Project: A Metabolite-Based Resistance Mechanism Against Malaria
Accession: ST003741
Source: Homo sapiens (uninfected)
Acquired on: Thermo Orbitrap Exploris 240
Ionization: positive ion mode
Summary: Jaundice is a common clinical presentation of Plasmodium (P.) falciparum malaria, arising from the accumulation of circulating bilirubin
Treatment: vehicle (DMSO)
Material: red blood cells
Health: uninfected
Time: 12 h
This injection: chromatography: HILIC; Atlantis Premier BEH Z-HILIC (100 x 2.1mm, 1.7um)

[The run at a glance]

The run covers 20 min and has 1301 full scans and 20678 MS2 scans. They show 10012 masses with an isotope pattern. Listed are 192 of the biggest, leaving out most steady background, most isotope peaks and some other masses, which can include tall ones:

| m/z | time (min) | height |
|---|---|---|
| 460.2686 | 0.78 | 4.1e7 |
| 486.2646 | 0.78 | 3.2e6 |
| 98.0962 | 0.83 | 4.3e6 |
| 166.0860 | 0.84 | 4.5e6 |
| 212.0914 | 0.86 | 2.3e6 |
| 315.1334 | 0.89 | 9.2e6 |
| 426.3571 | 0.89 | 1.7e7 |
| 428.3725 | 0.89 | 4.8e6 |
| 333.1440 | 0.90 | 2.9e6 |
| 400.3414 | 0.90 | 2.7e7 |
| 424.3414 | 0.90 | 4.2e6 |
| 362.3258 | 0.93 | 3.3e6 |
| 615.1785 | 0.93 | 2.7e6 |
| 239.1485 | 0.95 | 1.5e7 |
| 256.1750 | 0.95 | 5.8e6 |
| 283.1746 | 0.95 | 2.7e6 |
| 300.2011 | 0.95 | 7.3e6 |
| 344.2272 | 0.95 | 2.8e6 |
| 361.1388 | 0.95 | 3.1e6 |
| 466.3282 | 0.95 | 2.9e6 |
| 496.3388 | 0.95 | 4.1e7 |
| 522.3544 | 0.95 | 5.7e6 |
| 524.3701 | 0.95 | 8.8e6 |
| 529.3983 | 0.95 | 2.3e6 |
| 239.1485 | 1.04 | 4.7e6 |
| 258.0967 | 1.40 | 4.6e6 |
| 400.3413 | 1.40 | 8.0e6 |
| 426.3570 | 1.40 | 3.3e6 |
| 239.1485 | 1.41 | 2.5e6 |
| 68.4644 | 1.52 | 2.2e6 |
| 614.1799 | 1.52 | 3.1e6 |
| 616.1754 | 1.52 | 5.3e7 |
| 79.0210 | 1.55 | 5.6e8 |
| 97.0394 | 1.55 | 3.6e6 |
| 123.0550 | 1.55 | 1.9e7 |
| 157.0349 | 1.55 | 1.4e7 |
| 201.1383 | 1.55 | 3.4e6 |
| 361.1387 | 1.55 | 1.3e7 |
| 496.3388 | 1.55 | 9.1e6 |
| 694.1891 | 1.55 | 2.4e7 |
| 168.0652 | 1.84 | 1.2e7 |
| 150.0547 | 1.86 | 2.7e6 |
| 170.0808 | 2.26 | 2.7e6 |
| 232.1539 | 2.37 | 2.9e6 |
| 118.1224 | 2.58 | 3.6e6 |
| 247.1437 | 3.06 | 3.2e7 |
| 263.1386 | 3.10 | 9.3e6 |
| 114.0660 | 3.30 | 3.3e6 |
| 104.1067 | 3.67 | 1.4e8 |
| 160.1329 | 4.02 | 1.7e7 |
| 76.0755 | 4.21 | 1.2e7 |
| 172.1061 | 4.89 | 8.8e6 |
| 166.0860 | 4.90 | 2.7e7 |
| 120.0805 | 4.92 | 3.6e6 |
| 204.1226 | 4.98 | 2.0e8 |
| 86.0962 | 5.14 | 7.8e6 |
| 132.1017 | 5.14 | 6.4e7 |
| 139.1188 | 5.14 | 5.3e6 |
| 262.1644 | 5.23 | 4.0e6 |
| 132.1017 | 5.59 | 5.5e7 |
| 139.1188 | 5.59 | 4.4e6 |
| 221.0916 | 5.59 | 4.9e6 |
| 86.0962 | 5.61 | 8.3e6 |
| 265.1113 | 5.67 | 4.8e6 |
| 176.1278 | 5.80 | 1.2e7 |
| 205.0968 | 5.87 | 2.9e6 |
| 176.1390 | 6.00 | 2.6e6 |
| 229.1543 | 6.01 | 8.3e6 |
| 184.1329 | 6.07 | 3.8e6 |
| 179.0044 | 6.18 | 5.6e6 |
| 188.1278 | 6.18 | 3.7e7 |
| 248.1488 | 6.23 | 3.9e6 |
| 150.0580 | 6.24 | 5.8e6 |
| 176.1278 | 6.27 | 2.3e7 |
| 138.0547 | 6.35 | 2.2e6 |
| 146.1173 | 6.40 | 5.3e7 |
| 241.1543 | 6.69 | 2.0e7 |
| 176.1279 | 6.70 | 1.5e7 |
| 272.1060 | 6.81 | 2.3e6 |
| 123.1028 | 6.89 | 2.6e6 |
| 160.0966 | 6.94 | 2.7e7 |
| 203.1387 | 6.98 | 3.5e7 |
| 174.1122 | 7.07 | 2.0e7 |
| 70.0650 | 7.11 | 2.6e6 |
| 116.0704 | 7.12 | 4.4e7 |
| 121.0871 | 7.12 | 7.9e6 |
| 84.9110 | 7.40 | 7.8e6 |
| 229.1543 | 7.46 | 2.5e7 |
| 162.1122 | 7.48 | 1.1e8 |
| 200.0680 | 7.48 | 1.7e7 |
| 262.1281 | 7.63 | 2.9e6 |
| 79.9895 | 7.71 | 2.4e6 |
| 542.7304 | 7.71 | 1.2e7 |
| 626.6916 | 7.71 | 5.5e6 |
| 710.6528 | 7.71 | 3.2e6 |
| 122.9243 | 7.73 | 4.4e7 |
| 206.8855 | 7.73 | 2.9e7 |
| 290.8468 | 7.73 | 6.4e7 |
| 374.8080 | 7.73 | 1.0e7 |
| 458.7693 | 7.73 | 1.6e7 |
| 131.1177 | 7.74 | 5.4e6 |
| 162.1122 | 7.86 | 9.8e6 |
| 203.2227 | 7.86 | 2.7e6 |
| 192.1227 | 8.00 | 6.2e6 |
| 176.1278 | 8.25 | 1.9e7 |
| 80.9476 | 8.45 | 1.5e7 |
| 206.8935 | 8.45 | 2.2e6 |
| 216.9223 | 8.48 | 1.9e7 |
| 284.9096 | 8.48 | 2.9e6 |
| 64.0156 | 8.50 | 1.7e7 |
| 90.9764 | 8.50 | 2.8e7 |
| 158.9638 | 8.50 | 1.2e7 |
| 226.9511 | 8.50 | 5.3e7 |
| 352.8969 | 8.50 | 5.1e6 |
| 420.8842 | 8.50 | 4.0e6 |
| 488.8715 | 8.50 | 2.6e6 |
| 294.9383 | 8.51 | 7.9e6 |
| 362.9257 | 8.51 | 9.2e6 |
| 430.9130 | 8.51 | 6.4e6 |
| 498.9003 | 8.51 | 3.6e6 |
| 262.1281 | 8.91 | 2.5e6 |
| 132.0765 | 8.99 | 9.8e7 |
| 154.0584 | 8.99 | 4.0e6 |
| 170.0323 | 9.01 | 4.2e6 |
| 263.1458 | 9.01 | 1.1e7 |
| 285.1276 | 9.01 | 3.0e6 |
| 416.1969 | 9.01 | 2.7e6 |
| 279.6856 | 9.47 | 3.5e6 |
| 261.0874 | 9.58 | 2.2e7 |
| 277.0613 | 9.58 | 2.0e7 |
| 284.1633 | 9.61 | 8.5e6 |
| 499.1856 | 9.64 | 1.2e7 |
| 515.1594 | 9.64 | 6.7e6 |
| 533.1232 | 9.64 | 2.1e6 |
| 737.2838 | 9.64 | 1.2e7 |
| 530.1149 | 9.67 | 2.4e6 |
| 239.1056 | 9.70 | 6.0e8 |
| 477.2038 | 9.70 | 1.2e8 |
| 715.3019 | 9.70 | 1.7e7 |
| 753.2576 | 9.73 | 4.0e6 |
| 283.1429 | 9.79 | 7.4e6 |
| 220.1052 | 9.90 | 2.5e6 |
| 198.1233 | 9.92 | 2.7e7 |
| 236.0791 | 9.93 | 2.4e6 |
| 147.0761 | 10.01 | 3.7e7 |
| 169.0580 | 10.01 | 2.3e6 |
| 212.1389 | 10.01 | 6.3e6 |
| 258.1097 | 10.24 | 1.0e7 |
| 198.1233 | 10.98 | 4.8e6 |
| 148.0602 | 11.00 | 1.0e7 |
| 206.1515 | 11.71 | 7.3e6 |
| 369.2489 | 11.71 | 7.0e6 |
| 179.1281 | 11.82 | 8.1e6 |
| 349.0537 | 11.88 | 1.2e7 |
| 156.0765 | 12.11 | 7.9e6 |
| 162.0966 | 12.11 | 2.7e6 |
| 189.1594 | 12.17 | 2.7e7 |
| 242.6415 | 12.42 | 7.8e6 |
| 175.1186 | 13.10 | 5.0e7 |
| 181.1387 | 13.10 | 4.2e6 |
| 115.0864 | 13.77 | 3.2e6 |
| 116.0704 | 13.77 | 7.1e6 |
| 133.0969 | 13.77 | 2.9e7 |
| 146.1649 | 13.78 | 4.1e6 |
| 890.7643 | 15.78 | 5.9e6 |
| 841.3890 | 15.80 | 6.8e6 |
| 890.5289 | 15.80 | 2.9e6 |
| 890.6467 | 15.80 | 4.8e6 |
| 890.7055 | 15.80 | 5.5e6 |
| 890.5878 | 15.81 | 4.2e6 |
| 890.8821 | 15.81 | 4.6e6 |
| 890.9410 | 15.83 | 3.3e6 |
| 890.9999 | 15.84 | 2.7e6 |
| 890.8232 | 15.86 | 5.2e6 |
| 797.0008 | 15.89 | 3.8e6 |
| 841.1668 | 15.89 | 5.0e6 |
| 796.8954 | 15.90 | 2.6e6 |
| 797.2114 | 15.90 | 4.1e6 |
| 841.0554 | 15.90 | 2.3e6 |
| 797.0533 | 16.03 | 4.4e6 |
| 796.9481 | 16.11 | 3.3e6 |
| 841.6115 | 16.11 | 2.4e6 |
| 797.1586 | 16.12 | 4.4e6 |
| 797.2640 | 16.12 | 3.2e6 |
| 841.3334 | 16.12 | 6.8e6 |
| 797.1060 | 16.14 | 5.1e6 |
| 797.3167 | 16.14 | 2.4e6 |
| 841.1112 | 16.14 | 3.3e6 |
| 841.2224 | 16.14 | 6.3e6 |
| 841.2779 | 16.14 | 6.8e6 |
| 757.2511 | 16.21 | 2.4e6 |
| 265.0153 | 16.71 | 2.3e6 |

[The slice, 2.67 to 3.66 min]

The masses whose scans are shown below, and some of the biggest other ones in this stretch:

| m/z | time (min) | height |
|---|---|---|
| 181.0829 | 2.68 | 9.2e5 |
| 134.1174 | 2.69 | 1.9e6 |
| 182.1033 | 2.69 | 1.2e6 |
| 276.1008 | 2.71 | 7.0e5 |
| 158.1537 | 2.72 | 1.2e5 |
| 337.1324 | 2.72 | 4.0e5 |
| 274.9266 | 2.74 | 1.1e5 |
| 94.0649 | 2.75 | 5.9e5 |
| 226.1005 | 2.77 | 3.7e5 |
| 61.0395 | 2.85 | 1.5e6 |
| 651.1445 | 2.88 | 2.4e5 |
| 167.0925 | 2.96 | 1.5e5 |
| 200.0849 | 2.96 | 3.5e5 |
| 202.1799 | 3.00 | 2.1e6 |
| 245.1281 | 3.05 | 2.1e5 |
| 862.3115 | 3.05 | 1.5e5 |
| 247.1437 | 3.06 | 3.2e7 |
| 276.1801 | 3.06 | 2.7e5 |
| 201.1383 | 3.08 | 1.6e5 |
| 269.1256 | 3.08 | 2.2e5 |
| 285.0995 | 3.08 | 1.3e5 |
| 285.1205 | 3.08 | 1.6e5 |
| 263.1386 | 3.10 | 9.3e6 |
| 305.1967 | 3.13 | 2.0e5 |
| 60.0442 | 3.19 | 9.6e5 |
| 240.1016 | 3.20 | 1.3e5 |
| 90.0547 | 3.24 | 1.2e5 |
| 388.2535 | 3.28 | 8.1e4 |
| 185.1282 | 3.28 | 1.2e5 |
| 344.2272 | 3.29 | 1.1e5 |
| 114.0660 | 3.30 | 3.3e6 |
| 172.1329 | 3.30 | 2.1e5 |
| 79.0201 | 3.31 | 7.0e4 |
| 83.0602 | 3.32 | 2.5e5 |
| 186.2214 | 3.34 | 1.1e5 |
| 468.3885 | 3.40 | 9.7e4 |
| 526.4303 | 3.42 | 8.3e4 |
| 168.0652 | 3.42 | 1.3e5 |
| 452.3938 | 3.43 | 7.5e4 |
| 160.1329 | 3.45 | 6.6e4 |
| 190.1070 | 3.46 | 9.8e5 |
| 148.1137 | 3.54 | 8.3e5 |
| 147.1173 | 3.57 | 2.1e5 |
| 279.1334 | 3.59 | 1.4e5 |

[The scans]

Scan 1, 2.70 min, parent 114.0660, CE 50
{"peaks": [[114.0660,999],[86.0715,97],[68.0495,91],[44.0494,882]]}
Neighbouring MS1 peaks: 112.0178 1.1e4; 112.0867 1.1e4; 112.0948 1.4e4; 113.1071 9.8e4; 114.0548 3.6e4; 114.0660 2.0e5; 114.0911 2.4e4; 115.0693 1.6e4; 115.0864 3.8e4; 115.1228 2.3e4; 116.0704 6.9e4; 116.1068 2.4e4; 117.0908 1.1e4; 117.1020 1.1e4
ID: Likely Creatinine, CN1CC(=O)NC1=N (C4H7N3O, [M+H]+). Likely class: Carboxylic acids and derivatives.
Peaks:
- 44.0494 = C2H6N+ (loss of C2H2N2O)
- 86.0715 = C3H8N3+ (loss of CO)
- 114.0660 = C4H8N3O+ (precursor)
Candidates for C4H7N3O [M+H]+, with the chance of each:
- 84% Creatinine, CN1CC(=O)NC1=N
- 16% none of these

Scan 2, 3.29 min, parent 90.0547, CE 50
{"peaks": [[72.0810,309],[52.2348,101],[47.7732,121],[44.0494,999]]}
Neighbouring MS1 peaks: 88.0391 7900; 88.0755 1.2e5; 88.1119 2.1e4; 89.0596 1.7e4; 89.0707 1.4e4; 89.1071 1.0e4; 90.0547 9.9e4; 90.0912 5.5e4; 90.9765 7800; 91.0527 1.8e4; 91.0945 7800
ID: Tentatively Alanine, CC(N)C(=O)O (C3H7NO2, [M+H]+). Likely class: Carboxylic acids and derivatives.
Peaks:
- 44.0494 = C2H6N+ (loss of CH2O2)
Candidates for C3H7NO2 [M+H]+, with the chance of each:
- 51% Alanine, CC(N)C(=O)O
- 13% Sarcosine, CNCC(=O)O
- 36% none of these

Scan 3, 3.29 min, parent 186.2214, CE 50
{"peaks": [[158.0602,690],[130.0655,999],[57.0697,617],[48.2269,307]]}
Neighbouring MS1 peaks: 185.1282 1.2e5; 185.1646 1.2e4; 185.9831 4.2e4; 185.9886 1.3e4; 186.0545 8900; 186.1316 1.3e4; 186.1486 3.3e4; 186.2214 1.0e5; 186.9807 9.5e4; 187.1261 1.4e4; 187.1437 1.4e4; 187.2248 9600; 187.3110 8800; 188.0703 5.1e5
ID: Ion formula probably C12H28N+. Some main peaks are unassigned, so the spectrum may be mixed. The spectrum may be mixed.

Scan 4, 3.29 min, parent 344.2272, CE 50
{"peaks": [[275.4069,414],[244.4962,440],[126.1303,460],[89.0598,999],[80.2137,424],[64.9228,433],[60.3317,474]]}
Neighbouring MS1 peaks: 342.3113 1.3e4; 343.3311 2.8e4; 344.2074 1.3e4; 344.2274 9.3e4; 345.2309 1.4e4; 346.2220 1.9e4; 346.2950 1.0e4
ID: Tentatively heptaethylene glycol, OCCOCCOCCOCCOCCOCCOCCO (C14H30O8, [M+NH4]+). Some main peaks are unassigned, so the spectrum may be mixed.

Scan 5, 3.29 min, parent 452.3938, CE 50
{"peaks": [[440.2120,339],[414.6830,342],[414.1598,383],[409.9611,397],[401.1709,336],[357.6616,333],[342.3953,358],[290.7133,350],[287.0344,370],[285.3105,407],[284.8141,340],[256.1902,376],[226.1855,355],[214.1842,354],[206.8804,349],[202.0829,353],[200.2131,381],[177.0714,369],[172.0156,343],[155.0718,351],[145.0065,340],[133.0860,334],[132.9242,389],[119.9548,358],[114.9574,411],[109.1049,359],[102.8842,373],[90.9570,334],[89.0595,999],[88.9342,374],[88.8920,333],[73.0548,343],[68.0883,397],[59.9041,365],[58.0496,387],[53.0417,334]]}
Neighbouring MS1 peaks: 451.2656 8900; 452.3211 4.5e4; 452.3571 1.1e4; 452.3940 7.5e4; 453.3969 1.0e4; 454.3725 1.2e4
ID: Ion formula probably C24H54NO6+. This spectrum alone may not be enough to confirm it. Some main peaks are unassigned, so the spectrum may be mixed.

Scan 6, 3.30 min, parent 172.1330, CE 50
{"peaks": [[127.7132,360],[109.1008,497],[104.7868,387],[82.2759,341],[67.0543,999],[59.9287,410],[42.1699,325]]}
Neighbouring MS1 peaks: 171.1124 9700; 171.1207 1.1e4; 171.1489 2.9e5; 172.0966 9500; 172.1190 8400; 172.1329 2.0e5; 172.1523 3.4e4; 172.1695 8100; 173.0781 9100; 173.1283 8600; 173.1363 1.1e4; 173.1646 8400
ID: Ion formula C9H18NO2+; adduct and structure open. Some main peaks are unassigned, so the spectrum may be mixed.

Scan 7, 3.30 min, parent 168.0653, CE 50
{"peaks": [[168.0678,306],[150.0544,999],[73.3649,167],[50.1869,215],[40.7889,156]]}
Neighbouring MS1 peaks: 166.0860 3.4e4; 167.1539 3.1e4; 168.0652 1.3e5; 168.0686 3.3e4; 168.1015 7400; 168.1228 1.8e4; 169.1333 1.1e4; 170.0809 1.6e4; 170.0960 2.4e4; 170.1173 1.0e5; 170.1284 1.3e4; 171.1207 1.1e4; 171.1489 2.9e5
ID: C8H10NO3+; most likely C8H9NO3 as [M+H]+. No structure assigned. This scan alone may not settle the call.
Peaks:
- 150.0544 = C8H8NO2+ (loss of H2O)
Candidates for C8H9NO3 [M+H]+, with the chance of each:
- 26% Pyridoxal, Cc1ncc(CO)c(C=O)c1O
- 74% none of these

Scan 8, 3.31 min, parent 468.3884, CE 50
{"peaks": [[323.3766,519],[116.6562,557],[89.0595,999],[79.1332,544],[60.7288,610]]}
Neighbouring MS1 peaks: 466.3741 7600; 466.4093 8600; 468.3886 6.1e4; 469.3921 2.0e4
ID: Ion formula probably C24H54NO7+. This scan alone may not settle the call. Some main peaks are unassigned, so the spectrum may be mixed.

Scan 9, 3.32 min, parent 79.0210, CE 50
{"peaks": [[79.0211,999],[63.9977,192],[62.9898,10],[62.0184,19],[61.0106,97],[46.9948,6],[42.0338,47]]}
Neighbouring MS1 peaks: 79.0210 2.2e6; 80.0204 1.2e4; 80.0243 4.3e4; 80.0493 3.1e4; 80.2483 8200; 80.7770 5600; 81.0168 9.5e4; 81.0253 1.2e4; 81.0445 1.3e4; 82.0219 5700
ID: Likely Dimethyl sulfoxide, C[S+](C)[O-] (C2H6OS, [M+H]+).
Peaks:
- 61.0106 = C2H5S+ (loss of H2O)
- 62.9898 = CH3OS+ (loss of CH4)
- 79.0211 = C2H7OS+ (precursor)
Candidates for C2H6OS [M+H]+, with the chance of each:
- 89% Dimethyl sulfoxide, C[S+](C)[O-]
- 11% none of these

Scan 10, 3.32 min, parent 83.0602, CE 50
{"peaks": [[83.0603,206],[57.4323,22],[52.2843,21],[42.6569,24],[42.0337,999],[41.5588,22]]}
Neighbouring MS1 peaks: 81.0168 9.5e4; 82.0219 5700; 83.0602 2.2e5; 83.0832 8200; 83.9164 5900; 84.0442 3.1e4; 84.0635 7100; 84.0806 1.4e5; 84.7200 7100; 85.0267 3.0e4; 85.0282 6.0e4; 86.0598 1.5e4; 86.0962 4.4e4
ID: Ion formula C4H7N2+; adduct and structure open. This scan alone may not settle the call.
Peaks:
- 42.0337 = C2H4N+ (loss of C2H3N)
- 83.0603 = C4H7N2+ (precursor)

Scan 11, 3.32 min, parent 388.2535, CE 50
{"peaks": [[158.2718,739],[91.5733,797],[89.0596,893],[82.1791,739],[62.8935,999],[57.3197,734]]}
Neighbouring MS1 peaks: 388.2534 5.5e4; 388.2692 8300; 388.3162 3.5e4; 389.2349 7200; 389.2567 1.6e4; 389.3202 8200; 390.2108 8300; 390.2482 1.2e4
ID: Ion formula probably C16H38NO9+. This scan alone may not settle the call. Some main peaks are unassigned, so the spectrum may be mixed.

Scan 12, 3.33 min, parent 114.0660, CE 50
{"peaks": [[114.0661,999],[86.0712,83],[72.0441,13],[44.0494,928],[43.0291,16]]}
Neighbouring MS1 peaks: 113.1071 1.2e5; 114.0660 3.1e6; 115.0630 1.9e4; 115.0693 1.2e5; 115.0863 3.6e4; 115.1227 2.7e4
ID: [M+H]+ of C4H7N3O; probably Creatinine, CN1CC(=O)NC1=N or a near isomer.
Peaks:
- 44.0494 = C2H6N+ (loss of C2H2N2O)
- 86.0712 = C3H8N3+ (loss of CO)
- 114.0661 = C4H8N3O+ (precursor)
Candidates for C4H7N3O [M+H]+, with the chance of each:
- 49% Creatinine, CN1CC(=O)NC1=N
- 51% none of these

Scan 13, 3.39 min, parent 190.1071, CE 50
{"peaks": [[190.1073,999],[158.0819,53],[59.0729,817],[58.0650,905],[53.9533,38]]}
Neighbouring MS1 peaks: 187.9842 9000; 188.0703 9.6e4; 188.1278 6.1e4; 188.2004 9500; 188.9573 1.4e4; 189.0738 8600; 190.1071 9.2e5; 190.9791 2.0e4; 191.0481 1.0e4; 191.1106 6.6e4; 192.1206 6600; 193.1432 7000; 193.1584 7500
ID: Ion formula C8H16NO4+; adduct and structure open.
Peaks:
- 58.0650 = C3H8N+
- 158.0819 = C7H12NO3+ (loss of CH4O)
- 190.1073 = C8H16NO4+ (precursor)

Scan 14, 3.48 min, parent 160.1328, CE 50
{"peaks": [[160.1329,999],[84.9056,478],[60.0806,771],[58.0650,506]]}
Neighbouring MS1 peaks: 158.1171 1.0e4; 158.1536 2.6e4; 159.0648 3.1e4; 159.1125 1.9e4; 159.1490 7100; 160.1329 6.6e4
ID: Ion formula C8H18NO2+; adduct and structure open.
Peaks:
- 58.0650 = C3H8N+
- 60.0806 = C3H10N+
- 160.1329 = C8H18NO2+ (precursor)

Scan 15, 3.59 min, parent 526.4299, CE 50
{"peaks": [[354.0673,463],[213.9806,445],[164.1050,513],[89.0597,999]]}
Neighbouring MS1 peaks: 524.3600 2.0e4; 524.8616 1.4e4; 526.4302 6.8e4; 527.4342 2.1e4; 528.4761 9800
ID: Ion formula probably C27H60NO8+. This scan alone may not settle the call.

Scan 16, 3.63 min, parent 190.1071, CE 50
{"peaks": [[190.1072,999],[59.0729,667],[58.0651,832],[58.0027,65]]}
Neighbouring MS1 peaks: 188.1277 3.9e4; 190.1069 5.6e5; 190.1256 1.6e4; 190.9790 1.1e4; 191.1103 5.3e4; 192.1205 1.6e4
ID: Ion formula C8H16NO4+; adduct and structure open.
Peaks:
- 58.0651 = C3H8N+
- 190.1072 = C8H16NO4+ (precursor)

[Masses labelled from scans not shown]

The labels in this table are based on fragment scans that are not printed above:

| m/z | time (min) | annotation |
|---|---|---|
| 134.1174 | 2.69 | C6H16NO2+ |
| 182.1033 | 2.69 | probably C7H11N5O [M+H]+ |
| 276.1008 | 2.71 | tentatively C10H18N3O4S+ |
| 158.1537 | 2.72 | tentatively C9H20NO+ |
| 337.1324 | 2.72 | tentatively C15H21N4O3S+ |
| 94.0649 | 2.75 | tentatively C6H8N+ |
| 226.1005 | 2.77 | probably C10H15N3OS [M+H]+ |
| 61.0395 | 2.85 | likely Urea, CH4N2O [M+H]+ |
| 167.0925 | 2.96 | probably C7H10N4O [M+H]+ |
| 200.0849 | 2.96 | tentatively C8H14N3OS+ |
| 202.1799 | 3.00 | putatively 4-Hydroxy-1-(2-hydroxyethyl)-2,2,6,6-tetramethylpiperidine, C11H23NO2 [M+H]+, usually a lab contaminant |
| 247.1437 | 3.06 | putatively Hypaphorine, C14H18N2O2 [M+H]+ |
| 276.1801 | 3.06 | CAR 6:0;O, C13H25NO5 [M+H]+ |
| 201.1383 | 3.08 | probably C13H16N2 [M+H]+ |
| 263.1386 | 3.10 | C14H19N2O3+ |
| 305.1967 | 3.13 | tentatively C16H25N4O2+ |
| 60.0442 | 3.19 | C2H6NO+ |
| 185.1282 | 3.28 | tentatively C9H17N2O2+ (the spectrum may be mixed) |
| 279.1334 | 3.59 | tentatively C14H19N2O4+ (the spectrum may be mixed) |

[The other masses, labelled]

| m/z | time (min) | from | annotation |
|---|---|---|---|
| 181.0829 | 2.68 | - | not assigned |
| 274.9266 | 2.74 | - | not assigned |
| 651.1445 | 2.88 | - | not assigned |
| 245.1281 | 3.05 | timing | probably [M+H-H2O]+ of the molecule that gives 263.1386 (C14H18N2O3) |
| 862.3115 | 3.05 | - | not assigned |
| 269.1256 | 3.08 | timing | probably [M+Na]+ of the molecule that gives 247.1437 (putatively Hypaphorine) |
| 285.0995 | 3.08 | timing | probably [M+K]+ of the molecule that gives 247.1437 (putatively Hypaphorine) |
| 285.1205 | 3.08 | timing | probably [M+Na]+ of the molecule that gives 263.1386 (C14H18N2O3) |
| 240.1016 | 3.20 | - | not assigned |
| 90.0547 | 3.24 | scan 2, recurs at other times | tentatively Alanine, C3H7NO2 [M+H]+ (perhaps background, or a peak's tail) |
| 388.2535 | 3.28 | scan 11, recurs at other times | tentatively C16H38NO9+ (the spectrum may be mixed) (perhaps background, or a peak's tail) |
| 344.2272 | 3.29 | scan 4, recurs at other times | tentatively heptaethylene glycol, C14H30O8 [M+NH4]+ (the spectrum may be mixed), usually a lab contaminant (perhaps background, or a peak's tail) |
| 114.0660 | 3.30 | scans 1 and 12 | likely Creatinine, C4H7N3O [M+H]+ |
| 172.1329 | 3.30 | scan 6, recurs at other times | probably C9H18NO2+ (the spectrum may be mixed) (perhaps background, or a peak's tail) |
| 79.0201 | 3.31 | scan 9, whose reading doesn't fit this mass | not assigned |
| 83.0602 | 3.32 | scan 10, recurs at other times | probably C4H7N2+ (perhaps background, or a peak's tail) |
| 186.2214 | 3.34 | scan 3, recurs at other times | tentatively C12H28N+ (the spectrum may be mixed) (perhaps background, or a peak's tail) |
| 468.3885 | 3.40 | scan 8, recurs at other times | tentatively C24H54NO7+ (the spectrum may be mixed) (perhaps background, or a peak's tail) |
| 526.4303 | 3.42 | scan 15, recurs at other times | tentatively C27H60NO8+ (perhaps background, or a peak's tail) |
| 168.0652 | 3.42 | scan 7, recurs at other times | probably C8H9NO3 [M+H]+ (perhaps background, or a peak's tail) |
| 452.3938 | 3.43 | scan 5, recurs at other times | tentatively C24H54NO6+ (the spectrum may be mixed) (perhaps background, or a peak's tail) |
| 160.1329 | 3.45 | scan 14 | C8H18NO2+ |
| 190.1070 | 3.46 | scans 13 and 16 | C8H16NO4+ |
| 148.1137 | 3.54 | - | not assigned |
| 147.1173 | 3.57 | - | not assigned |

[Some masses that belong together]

- At 3.06 min, 3 masses probably come from one molecule, putatively Hypaphorine (C14H18N2O2): 247.1437 [M+H]+, 269.1256 [M+Na]+ and 285.0995 [M+K]+.
- At 3.10 min, 3 masses probably come from one molecule, C14H18N2O3: 263.1386 [M+H]+, 285.1205 [M+Na]+ and 245.1281 [M+H-H2O]+.